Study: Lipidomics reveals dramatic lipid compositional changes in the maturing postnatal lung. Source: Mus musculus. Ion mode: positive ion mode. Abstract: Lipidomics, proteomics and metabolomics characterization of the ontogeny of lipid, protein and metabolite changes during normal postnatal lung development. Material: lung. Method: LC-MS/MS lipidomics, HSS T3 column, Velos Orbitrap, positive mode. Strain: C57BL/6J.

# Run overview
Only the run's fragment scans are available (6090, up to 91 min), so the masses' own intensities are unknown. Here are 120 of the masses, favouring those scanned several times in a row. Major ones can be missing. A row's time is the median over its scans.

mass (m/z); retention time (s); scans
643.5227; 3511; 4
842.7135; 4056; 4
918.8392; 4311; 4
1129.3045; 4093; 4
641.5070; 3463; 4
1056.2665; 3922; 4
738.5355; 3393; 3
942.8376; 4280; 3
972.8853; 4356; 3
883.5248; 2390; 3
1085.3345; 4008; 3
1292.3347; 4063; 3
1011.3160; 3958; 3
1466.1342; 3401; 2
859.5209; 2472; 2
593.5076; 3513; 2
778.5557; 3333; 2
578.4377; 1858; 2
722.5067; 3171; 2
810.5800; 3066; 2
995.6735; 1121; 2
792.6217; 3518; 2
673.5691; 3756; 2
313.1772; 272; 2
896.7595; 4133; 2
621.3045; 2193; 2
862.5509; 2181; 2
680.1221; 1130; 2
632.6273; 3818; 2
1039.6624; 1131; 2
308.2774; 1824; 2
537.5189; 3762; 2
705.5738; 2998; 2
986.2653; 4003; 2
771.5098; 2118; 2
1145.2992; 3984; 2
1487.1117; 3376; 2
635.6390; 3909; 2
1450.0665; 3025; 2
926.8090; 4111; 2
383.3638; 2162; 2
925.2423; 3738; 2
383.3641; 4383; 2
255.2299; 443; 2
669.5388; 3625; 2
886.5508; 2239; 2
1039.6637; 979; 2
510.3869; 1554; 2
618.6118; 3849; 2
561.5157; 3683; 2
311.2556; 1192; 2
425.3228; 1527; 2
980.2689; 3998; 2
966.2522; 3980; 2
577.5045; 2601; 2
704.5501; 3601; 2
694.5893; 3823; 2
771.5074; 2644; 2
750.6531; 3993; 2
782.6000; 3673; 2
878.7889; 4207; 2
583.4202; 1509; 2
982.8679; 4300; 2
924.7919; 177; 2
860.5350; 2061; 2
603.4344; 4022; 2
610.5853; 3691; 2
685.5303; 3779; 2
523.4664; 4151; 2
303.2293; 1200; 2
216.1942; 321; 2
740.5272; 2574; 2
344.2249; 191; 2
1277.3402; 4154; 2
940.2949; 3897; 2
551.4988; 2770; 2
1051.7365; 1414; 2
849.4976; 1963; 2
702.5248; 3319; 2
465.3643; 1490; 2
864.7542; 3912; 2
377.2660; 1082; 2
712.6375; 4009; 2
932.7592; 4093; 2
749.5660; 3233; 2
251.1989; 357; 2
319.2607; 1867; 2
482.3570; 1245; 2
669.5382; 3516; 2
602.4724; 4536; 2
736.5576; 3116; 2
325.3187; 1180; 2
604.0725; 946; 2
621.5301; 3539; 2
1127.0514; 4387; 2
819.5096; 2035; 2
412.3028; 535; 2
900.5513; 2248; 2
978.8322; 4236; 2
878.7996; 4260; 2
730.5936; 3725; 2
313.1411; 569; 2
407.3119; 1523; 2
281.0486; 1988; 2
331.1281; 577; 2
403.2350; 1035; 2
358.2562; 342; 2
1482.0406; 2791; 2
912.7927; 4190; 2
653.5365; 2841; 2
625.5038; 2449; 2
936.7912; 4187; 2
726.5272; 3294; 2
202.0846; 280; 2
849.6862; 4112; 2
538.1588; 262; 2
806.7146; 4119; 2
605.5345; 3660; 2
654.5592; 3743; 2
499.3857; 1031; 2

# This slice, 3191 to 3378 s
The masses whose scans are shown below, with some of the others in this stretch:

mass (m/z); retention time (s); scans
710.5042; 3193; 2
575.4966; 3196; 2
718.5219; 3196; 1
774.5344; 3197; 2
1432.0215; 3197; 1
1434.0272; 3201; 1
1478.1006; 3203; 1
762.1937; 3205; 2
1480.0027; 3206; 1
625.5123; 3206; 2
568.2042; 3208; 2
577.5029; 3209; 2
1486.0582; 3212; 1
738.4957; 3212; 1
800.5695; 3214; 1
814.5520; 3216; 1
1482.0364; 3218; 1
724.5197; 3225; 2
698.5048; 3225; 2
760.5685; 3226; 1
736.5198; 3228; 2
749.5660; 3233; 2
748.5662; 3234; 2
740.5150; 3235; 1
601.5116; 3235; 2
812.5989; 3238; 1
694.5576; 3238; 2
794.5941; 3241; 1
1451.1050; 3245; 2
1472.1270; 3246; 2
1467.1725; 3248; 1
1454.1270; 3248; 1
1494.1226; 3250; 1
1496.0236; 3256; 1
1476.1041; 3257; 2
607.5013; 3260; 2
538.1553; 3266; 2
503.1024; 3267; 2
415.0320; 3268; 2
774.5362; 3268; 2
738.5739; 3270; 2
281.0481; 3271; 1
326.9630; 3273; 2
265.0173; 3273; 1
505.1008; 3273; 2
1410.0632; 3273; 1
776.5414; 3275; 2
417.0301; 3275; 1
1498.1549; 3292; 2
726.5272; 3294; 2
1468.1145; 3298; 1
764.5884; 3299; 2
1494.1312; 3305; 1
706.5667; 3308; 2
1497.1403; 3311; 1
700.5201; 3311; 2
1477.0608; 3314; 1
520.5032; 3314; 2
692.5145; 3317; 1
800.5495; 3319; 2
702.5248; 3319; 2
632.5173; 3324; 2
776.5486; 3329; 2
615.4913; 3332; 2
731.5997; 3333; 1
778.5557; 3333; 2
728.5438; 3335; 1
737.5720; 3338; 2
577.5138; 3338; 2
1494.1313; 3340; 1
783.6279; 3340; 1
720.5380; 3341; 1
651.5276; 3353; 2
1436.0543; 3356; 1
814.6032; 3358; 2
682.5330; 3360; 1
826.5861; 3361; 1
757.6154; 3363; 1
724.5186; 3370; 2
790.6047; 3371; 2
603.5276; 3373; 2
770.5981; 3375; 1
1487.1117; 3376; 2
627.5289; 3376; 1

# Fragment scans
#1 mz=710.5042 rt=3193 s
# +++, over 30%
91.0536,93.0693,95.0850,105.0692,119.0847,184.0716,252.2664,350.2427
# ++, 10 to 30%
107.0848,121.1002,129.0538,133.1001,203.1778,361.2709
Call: Ion formula C40H73NO7P+; adduct and structure open.
Peak formulas, by exact mass:
  91.0536: C7H7+
  93.0693: C7H9+
  95.0850: C7H11+
  105.0692: C8H9+
  107.0848: C8H11+
  119.0847: C9H11+
  121.1002: C9H13+
  129.0538: C6H9O3+
  133.1001: C10H13+
  184.0716: C5H15NO4P+
  203.1778: C15H23+
  252.2664: C17H34N+
  350.2427: C17H37NO4P+
  361.2709: C23H37O3+

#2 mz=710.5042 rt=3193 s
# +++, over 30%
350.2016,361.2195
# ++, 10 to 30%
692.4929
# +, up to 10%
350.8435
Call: Ion formula C40H73NO7P+; adduct and structure open. This scan alone may not settle the call.

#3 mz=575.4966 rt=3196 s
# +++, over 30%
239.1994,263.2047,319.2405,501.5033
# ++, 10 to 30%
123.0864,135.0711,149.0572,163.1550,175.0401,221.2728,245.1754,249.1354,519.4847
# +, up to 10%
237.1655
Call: Ion formula C37H67O4+; adduct and structure open. This scan alone may not settle the call.

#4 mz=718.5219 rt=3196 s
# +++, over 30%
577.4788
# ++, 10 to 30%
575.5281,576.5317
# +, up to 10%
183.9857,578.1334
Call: Formula candidates: C39H78NO6P2+, score 0.17. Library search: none.

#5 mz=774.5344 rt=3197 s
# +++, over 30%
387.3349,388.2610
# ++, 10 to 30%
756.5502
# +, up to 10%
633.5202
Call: Likely formula C45H76NO7P ([M+H]+, ion C45H77NO7P+). Likely class: Glycerophospholipids. This scan alone may not settle the call.
Peak formulas, by exact mass:
  388.2610: C27H34NO+
  633.5202: C43H69O3+ (C2H8NO4P lost)

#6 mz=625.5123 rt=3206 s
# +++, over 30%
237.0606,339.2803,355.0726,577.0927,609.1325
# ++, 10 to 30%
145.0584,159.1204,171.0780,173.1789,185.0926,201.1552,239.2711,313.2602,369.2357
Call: Ion formula C41H69O4+; adduct and structure open. This scan alone may not settle the call. Much of the strong signal is not assigned to this ion.

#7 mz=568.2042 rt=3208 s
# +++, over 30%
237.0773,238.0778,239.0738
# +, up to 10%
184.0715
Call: Formula candidates: C27H35N3NaO7S+, score 0.31. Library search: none.

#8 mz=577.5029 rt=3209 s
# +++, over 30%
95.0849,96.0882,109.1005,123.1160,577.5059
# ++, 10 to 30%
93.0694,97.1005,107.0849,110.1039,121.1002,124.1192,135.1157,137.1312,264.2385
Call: Fragments with one fitting formula: 137.1312 C10H17+, 135.1157 C10H15+, 123.1160 C9H15+, 121.1002 C9H13+, 109.1005 C8H13+, 107.0849 C8H11+, 97.1005 C7H13+, 95.0849 C7H11+, 93.0694 C7H9+. No confident formula. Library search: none.

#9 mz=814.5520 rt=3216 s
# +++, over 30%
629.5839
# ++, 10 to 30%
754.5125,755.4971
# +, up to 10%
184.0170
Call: Best ion formula, uncertain: C44H81NO10P+. Likely class: Glycerophospholipids.
Peak formulas, by exact mass:
  629.5839: C42H77O3+ (C2H4NO7P lost)

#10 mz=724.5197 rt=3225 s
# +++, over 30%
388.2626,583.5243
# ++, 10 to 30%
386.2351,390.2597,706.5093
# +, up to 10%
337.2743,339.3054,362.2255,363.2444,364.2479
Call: Best ion formula, uncertain: C41H75NO7P+. This scan alone may not settle the call.

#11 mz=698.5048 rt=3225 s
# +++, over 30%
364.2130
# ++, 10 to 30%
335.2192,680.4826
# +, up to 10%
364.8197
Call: Ion formula C39H73NO7P+; adduct and structure open. Likely class: Glycerophospholipids. This scan alone may not settle the call.
Peak formulas, by exact mass:
  335.2192: C20H31O4+
  364.2130: C21H33O3P+•

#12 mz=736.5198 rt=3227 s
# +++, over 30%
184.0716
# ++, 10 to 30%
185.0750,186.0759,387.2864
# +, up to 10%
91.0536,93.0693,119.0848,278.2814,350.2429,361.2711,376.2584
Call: Level 3: PC O-34:6 | C42H74NO7P | [M+H]+. Sum composition; the individual chains are not resolved.
Peak formulas, by exact mass:
  91.0536: C7H7+
  93.0693: C7H9+
  119.0848: C9H11+
  184.0716: C5H15NO4P+
  278.2814: C19H36N+
  350.2429: C17H37NO4P+
  361.2711: C23H37O3+
  376.2584: C19H39NO4P+
  387.2864: C25H39O3+

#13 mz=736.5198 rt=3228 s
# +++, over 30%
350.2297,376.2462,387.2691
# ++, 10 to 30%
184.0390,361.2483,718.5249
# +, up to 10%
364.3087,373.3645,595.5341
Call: Likely formula C42H74NO7P ([M+H]+, ion C42H75NO7P+). This scan alone may not settle the call.
Peak formulas, by exact mass:
  184.0390: C11H6NO2+
  350.2297: C20H32NO4+
  361.2483: C19H38O4P+
  373.3645: C23H49O3+
  376.2462: C22H34NO4+

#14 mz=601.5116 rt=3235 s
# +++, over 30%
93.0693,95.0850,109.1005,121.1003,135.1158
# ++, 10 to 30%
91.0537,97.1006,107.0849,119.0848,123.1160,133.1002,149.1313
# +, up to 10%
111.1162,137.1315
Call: Likely formula C39H70O5 ([M+H-H2O]+, ion C39H69O4+). Likely class: Glycerolipids.
Peak formulas, by exact mass:
  91.0537: C7H7+
  93.0693: C7H9+
  95.0850: C7H11+
  97.1006: C7H13+
  107.0849: C8H11+
  109.1005: C8H13+
  111.1162: C8H15+
  119.0848: C9H11+
  121.1003: C9H13+
  123.1160: C9H15+
  133.1002: C10H13+
  135.1158: C10H15+
  137.1315: C10H17+
  149.1313: C11H17+

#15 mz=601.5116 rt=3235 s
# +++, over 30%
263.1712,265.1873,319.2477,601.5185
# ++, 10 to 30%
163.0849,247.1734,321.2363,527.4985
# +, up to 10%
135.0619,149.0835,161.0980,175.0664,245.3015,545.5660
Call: Ion formula C39H69O4+; adduct and structure open. This scan alone may not settle the call. Much of the strong signal is not assigned to this ion.

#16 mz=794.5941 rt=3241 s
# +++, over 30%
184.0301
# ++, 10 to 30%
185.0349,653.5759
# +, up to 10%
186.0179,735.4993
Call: Best ion formula, uncertain: C46H85NO7P+.

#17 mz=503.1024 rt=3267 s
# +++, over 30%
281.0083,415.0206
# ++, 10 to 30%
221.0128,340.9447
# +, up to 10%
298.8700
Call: Likely siloxane background ion. This scan alone may not settle the call.

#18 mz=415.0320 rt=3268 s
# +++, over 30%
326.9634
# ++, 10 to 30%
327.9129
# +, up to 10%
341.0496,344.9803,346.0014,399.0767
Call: Likely inorganic or metal-containing ion. This scan alone may not settle the call.

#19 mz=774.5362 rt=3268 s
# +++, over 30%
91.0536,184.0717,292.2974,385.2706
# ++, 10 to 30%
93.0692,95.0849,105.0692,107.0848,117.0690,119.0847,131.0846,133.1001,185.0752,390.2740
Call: Ion formula C45H77NO7P+; adduct and structure open. Likely class: Glycerophospholipids.
Peak formulas, by exact mass:
  91.0536: C7H7+
  93.0692: C7H9+
  95.0849: C7H11+
  105.0692: C8H9+
  107.0848: C8H11+
  117.0690: C9H9+
  119.0847: C9H11+
  131.0846: C10H11+
  133.1001: C10H13+
  184.0717: C5H15NO4P+
  292.2974: C20H38N+
  385.2706: C25H37O3+
  390.2740: C20H41NO4P+

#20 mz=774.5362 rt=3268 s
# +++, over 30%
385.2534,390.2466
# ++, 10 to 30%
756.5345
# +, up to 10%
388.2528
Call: Ion formula C45H77NO7P+; adduct and structure open. This scan alone may not settle the call.

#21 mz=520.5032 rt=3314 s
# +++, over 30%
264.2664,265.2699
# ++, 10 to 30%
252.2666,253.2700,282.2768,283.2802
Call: [M+H-H2O]+ of Cer 18:1;O2/16:0, C34H67NO3 (rule-based lipid annotation).
Peak formulas, by exact mass:
  252.2666: C17H34N+
  264.2664: C18H34N+
  282.2768: C18H36NO+

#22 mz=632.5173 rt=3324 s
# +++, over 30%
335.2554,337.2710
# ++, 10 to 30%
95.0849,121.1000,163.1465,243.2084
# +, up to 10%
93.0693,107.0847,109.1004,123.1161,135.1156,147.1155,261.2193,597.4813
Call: DG 18:2_18:3, C39H66O5, [M+NH4]+; diacylglycerol by its class-specific fragments. Chain lengths come from the fragments; sn-positions and double-bond positions are open.
Peak formulas, by exact mass:
  93.0693: C7H9+
  95.0849: C7H11+
  107.0847: C8H11+
  109.1004: C8H13+
  121.1000: C9H13+
  123.1161: C9H15+
  135.1156: C10H15+
  147.1155: C11H15+
  163.1465: C12H19+
  243.2084: C18H27+
  261.2193: C18H29O+
  335.2554: C21H35O3+
  337.2710: C21H37O3+
  597.4813: C39H65O4+ (H2O + NH3 lost)

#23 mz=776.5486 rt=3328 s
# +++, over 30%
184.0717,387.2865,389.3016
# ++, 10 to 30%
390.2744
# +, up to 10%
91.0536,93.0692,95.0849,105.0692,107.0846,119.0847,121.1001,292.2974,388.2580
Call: Ion formula C45H79NO7P+; adduct and structure open.
Peak formulas, by exact mass:
  91.0536: C7H7+
  93.0692: C7H9+
  95.0849: C7H11+
  105.0692: C8H9+
  107.0846: C8H11+
  119.0847: C9H11+
  121.1001: C9H13+
  184.0717: C5H15NO4P+
  292.2974: C20H38N+
  387.2865: C25H39O3+
  388.2580: C20H39NO4P+
  389.3016: C25H41O3+
  390.2744: C20H41NO4P+

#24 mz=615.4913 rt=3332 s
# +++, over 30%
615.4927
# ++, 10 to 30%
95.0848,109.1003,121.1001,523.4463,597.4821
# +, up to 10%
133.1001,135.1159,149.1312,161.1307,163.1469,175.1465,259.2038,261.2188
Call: Likely formula C39H66O5 ([M+H]+, ion C39H67O5+). Likely class: Glycerolipids.
Peak formulas, by exact mass:
  95.0848: C7H11+
  109.1003: C8H13+
  121.1001: C9H13+
  133.1001: C10H13+
  135.1159: C10H15+
  149.1312: C11H17+
  161.1307: C12H17+
  163.1469: C12H19+
  175.1465: C13H19+
  259.2038: C18H27O+
  261.2188: C18H29O+
  523.4463: C36H59O2+ (C3H8O3 lost)
  597.4821: C39H65O4+ (H2O lost)
  615.4927: C39H67O5+ (precursor)

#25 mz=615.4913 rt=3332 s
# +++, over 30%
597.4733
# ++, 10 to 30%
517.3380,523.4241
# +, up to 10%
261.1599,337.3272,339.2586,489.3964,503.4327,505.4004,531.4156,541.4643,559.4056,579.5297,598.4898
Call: Ion formula C39H67O5+; adduct and structure open. This scan alone may not settle the call.

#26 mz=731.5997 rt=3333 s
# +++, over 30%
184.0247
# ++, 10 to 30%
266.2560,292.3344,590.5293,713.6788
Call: Best ion formula, uncertain: C41H84N2O6P+.

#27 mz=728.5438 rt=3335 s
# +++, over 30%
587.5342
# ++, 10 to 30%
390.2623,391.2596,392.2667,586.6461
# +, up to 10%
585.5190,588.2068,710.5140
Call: Formula candidates: C41H80NO5P2+, score 0.10. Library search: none.

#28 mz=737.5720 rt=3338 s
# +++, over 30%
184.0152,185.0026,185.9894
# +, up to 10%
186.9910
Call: Formula candidates: C39H82N2O8P+, score 0.09. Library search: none.

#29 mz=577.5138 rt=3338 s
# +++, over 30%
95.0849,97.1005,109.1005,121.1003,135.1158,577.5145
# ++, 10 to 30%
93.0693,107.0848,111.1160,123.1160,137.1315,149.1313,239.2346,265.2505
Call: Ion formula C37H69O4+; adduct and structure open. Likely class: Glycerolipids.
Peak formulas, by exact mass:
  93.0693: C7H9+
  95.0849: C7H11+
  97.1005: C7H13+
  107.0848: C8H11+
  109.1005: C8H13+
  111.1160: C8H15+
  121.1003: C9H13+
  123.1160: C9H15+
  135.1158: C10H15+
  137.1315: C10H17+
  149.1313: C11H17+
  239.2346: C16H31O+
  265.2505: C18H33O+
  577.5145: C37H69O4+ (precursor)

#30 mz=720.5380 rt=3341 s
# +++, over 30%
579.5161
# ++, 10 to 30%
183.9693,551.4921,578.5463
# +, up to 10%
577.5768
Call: Formula candidates: C39H80NO6P2+, score 0.23. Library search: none.

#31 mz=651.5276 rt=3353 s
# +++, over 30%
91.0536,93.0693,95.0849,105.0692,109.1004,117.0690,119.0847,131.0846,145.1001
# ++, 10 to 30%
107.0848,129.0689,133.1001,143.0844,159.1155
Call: Likely formula C43H72O5 ([M+H-H2O]+, ion C43H71O4+). Likely class: Glycerolipids.
Peak formulas, by exact mass:
  91.0536: C7H7+
  93.0693: C7H9+
  95.0849: C7H11+
  105.0692: C8H9+
  107.0848: C8H11+
  109.1004: C8H13+
  117.0690: C9H9+
  119.0847: C9H11+
  129.0689: C10H9+
  131.0846: C10H11+
  133.1001: C10H13+
  143.0844: C11H11+
  145.1001: C11H13+
  159.1155: C12H15+

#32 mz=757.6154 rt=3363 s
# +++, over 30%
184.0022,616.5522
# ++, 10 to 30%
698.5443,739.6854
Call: Best ion formula, uncertain: C43H86N2O6P+.

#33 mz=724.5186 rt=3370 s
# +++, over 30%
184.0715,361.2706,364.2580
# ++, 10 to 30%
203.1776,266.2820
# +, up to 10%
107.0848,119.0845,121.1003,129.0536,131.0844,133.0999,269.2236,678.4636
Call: Ion formula C41H75NO7P+; adduct and structure open. Likely class: Glycerophospholipids.
Peak formulas, by exact mass:
  107.0848: C8H11+
  119.0845: C9H11+
  121.1003: C9H13+
  129.0536: C6H9O3+
  131.0844: C10H11+
  133.0999: C10H13+
  184.0715: C5H15NO4P+
  203.1776: C15H23+
  266.2820: C18H36N+
  269.2236: C20H29+
  361.2706: C23H37O3+
  364.2580: C18H39NO4P+

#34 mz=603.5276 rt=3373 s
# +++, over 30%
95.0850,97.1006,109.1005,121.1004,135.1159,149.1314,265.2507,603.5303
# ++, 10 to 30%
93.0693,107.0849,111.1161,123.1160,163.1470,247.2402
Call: Likely formula C39H72O5 ([M+H-H2O]+, ion C39H71O4+). Likely class: Glycerolipids.
Peak formulas, by exact mass:
  93.0693: C7H9+
  95.0850: C7H11+
  97.1006: C7H13+
  107.0849: C8H11+
  109.1005: C8H13+
  111.1161: C8H15+
  121.1004: C9H13+
  123.1160: C9H15+
  135.1159: C10H15+
  149.1314: C11H17+
  163.1470: C12H19+
  247.2402: C18H31+
  265.2507: C18H33O+
  603.5303: C39H71O4+ (precursor)

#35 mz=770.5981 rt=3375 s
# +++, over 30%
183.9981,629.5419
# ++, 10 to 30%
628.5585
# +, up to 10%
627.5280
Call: Best ion formula, uncertain: C44H85NO7P+. This scan alone may not settle the call.

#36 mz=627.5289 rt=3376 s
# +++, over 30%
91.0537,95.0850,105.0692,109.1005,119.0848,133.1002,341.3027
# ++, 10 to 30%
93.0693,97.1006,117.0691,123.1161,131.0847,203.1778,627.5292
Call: Likely formula C41H72O5 ([M+H-H2O]+, ion C41H71O4+). Likely class: Glycerolipids.
Peak formulas, by exact mass:
  91.0537: C7H7+
  93.0693: C7H9+
  95.0850: C7H11+
  97.1006: C7H13+
  105.0692: C8H9+
  109.1005: C8H13+
  117.0691: C9H9+
  119.0848: C9H11+
  123.1161: C9H15+
  131.0847: C10H11+
  133.1002: C10H13+
  203.1778: C15H23+
  341.3027: C21H41O3+
  627.5292: C41H71O4+ (precursor)

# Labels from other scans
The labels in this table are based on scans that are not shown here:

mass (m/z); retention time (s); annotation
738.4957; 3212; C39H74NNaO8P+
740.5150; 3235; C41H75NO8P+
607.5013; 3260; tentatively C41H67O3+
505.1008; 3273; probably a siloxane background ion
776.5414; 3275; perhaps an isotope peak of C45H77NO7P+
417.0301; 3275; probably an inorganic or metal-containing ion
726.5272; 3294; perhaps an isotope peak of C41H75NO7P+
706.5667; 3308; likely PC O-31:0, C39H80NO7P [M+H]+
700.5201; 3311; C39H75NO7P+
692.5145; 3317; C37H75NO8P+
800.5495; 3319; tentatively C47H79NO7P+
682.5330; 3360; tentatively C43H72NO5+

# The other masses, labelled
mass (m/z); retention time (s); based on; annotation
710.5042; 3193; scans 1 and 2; C40H73NO7P+
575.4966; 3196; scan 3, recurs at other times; probably C37H67O4+ (perhaps background, or a peak's tail)
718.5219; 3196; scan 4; unlabelled
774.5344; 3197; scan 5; probably C45H76NO7P [M+H]+
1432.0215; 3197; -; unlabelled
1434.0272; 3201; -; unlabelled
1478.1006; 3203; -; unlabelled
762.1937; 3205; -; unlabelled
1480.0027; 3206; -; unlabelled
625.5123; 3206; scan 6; probably C41H69O4+ (the spectrum may be mixed)
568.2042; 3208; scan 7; unlabelled
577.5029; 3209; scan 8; unlabelled
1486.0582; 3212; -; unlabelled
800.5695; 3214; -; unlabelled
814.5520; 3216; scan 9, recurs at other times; tentatively C44H81NO10P+ (perhaps background, or a peak's tail)
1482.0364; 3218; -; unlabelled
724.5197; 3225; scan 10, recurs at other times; tentatively C41H75NO7P+ (perhaps background, or a peak's tail)
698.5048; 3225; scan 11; probably C39H73NO7P+
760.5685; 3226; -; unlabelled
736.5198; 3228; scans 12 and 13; PC O-34:6, C42H74NO7P [M+H]+
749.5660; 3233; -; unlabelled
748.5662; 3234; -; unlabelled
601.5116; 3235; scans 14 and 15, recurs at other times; probably C39H70O5 [M+H-H2O]+ (perhaps background, or a peak's tail)
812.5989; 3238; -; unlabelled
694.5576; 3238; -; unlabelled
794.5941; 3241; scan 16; tentatively C46H85NO7P+
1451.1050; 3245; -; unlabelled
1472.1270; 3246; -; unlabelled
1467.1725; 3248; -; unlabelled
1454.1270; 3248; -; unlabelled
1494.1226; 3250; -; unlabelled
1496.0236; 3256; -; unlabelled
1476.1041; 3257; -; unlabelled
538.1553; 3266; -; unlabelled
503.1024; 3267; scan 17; probably a siloxane background ion
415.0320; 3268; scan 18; probably an inorganic or metal-containing ion
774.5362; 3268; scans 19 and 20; C45H77NO7P+
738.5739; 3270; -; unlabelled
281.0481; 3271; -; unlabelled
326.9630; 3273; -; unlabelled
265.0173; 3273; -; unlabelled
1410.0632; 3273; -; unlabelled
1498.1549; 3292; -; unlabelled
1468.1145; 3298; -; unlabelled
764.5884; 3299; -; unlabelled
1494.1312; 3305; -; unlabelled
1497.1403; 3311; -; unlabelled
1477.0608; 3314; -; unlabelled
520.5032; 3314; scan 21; Cer 18:1;O2/16:0, C34H67NO3 [M+H-H2O]+
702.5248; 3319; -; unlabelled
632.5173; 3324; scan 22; DG 18:2_18:3, C39H66O5 [M+NH4]+
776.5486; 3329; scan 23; C45H79NO7P+
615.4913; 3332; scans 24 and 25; probably C39H66O5 [M+H]+
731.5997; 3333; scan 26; tentatively C41H84N2O6P+
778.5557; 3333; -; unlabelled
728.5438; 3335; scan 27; unlabelled
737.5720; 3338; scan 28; unlabelled
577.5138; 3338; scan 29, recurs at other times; C37H69O4+ (perhaps background, or a peak's tail)
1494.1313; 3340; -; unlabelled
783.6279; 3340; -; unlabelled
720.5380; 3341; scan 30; unlabelled
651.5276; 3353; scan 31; probably C43H72O5 [M+H-H2O]+
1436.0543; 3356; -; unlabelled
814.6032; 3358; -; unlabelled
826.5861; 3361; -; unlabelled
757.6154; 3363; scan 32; tentatively C43H86N2O6P+
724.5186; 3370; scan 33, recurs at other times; C41H75NO7P+ (perhaps background, or a peak's tail)
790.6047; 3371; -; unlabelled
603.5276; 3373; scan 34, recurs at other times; probably C39H72O5 [M+H-H2O]+ (perhaps background, or a peak's tail)
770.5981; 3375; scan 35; tentatively C44H85NO7P+
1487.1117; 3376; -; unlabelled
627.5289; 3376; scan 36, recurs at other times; probably C41H72O5 [M+H-H2O]+ (perhaps background, or a peak's tail)